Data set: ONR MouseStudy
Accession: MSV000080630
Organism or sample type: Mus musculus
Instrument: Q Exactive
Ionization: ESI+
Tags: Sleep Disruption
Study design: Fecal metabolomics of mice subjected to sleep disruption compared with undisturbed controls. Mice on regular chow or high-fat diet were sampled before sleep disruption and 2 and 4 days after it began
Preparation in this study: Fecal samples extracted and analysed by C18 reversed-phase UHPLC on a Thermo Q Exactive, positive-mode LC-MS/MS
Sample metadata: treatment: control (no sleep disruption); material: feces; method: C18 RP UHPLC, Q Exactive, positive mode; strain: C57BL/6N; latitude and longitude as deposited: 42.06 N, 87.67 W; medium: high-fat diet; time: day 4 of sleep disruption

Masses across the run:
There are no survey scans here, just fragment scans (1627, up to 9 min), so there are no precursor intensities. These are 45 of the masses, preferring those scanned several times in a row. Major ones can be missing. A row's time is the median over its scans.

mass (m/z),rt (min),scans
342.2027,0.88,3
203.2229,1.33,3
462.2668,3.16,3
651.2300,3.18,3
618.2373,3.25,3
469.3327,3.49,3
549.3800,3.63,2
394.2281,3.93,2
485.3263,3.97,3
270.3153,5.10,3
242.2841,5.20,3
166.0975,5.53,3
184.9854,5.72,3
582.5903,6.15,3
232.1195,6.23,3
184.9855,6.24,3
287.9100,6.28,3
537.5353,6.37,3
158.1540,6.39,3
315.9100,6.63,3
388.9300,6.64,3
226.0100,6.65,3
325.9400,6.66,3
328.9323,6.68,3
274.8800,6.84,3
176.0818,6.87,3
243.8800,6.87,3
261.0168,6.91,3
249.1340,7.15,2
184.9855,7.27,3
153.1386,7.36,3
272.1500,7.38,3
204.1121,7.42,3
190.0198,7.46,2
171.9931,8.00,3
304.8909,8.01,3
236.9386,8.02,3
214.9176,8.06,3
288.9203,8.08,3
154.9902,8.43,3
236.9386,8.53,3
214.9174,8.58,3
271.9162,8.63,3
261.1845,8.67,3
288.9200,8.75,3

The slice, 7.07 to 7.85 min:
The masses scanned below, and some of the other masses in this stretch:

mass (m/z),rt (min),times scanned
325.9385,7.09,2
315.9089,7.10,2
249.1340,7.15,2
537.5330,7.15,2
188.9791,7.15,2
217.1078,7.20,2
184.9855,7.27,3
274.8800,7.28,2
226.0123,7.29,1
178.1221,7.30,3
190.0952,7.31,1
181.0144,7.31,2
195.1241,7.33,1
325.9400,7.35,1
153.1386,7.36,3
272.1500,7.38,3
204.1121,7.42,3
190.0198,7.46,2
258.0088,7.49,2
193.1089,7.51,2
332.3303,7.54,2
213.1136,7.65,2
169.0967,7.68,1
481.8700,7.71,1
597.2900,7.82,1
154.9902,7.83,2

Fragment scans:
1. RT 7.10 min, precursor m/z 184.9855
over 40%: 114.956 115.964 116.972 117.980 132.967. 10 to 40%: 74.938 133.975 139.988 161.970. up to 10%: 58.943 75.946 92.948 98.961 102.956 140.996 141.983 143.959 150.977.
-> Reads as inorganic or metal-containing ion. Estimated probability 0.80.

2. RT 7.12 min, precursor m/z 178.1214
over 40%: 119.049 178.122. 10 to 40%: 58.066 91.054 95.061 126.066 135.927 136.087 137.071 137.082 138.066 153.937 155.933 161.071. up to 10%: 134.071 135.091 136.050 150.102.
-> Ion formula probably C11H16NO+.

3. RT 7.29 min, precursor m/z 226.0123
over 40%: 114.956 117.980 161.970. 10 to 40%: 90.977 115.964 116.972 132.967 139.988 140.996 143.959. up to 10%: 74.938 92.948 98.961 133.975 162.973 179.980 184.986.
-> Reads as inorganic or metal-containing ion. Estimated probability 0.80.

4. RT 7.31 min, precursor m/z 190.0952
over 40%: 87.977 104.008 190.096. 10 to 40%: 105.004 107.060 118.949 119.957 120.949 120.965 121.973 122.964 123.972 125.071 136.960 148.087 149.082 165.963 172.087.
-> Small ions: 107.060 C6H7N2+.

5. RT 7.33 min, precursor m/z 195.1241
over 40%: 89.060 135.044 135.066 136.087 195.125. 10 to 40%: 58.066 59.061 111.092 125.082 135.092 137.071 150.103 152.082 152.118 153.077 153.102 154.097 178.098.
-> Ion formula probably C9H15N4O+. This scan alone may not settle the call. Estimated probability 0.65.
Peak formulas, by exact mass: m/z 195.125 precursor; m/z 178.098 C9H12N3O+ (loss of NH3); m/z 154.097 C7H12N3O+ (loss of C2H3N); m/z 153.102 C8H13N2O+ (loss of CH2N2); m/z 153.077 C6H9N4O+ (loss of C3H6); m/z 152.118 C8H14N3+ (loss of HNCO); m/z 152.082 C7H10N3O+ (loss of C2H5N); m/z 150.103 C8H12N3+ (loss of CH3NO); m/z 137.071 C7H9N2O+ (loss of C2H6N2); m/z 136.087 C7H10N3+ (loss of C2H5NO); m/z 135.092 C8H11N2+ (loss of CH4N2O); m/z 135.066 C6H7N4+ (loss of C3H8O); m/z 125.082 C5H9N4+ (loss of C4H6O); m/z 111.092 C6H11N2+ (loss of C3H4N2O); m/z 59.061 C2H7N2+; m/z 58.066 C3H8N+

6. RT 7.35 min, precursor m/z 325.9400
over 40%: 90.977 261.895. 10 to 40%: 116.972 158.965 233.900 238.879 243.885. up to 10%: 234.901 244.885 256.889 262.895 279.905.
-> Reads as inorganic or metal-containing ion. Estimated probability 0.80.

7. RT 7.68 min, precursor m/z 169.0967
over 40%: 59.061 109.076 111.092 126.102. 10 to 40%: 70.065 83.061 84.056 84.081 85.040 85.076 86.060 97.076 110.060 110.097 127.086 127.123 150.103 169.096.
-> Composition C8H13N2O2+; not identified further. Estimated probability 0.99.
Peak formulas, by exact mass: m/z 169.096 precursor; m/z 127.086 C6H11N2O+ (loss of C2H2O); m/z 111.092 C6H11N2+ (loss of C2H2O2); m/z 110.097 C7H12N+ (loss of CHNO2); m/z 110.060 C6H8NO+ (loss of C2H5NO); m/z 109.076 C6H9N2+ (loss of C2H4O2); m/z 97.076 C5H9N2+ (loss of C3H4O2); m/z 86.060 C4H8NO+ (loss of C4H5NO); m/z 85.076 C4H9N2+ (loss of C4H4O2); m/z 85.040 C3H5N2O+ (loss of C5H8O); m/z 84.081 C5H10N+ (loss of C3H3NO2); m/z 83.061 C4H7N2+ (loss of C4H6O2); m/z 70.065 C4H8N+ (loss of C4H5NO2); m/z 59.061 C2H7N2+

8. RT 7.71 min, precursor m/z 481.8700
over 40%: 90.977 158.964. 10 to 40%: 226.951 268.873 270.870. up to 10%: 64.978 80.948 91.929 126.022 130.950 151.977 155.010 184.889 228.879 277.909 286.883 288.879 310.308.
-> Reads as inorganic or metal-containing ion. Estimated probability 0.80.

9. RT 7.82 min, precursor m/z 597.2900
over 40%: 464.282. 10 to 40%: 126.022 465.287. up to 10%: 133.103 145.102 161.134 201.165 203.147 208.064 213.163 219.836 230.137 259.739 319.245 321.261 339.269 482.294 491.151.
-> Tentatively Taurochenodeoxycholic acid 3-sulfate, CC(CCC(=O)NCCS(=O)(=O)O)C1CCC2C3C(O)CC4CC(OS(=O)(=O)O)CCC4(C)C3CCC12C (C26H45NO9S2, [M+NH4]+). Estimated probability 0.61.
Peak formulas, by exact mass: m/z 482.294 C23H48NO5S2+; m/z 339.269 C24H35O+; m/z 321.261 C21H37S+; m/z 319.245 C21H35S+; m/z 213.163 C16H21+; m/z 208.064 C7H14NO4S+; m/z 203.147 C11H23OS+; m/z 201.165 C15H21+; m/z 145.102 C11H13+; m/z 126.022 C2H8NO3S+
Ranked candidates for C26H45NO9S2 [M+NH4]+: Taurochenodeoxycholic acid 3-sulfate, CC(CCC(=O)NCCS(=O)(=O)O)C1CCC2C3C(O)CC4CC(OS(=O)(=O)O)CCC4(C)C3CCC12C, p=0.61; taurodeoxycholic acid 3-sulfate, CC(CCC(=O)NCCS(=O)(=O)O)C1CCC2C3CCC4CC(OS(=O)(=O)O)CCC4(C)C3CC(O)C12C, p=0.05; Taurochenodeoxycholic acid 7-sulfate, CC(CCC(=O)NCCS(=O)(=O)O)C1CCC2C3C(OS(=O)(=O)O)CC4CC(O)CCC4(C)C3CCC12C, p=0.03; other, p=0.31

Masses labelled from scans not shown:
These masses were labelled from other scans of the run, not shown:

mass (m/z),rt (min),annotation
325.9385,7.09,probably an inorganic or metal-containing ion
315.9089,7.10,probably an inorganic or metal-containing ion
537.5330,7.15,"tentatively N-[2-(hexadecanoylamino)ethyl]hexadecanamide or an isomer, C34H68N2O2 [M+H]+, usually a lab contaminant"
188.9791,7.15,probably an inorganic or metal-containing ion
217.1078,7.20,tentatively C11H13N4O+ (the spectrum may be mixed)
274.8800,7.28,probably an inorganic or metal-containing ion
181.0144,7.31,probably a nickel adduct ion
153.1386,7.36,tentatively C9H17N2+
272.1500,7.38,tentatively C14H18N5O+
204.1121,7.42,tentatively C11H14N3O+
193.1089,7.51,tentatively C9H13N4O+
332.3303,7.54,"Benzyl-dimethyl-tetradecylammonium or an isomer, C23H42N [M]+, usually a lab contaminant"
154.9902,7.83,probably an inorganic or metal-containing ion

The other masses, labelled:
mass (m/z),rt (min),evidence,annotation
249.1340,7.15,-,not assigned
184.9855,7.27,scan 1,probably an inorganic or metal-containing ion
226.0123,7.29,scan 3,probably an inorganic or metal-containing ion
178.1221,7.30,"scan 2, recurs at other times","tentatively C11H16NO+ (perhaps background, or a peak's tail)"
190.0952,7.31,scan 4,not assigned
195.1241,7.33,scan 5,tentatively C9H15N4O+
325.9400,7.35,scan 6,probably an inorganic or metal-containing ion
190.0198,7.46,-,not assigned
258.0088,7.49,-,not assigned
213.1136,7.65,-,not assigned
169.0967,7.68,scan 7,C8H13N2O2+
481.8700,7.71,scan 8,probably an inorganic or metal-containing ion
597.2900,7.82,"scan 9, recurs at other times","tentatively Taurochenodeoxycholic acid 3-sulfate, C26H45NO9S2 [M+NH4]+ (perhaps background, or a peak's tail)"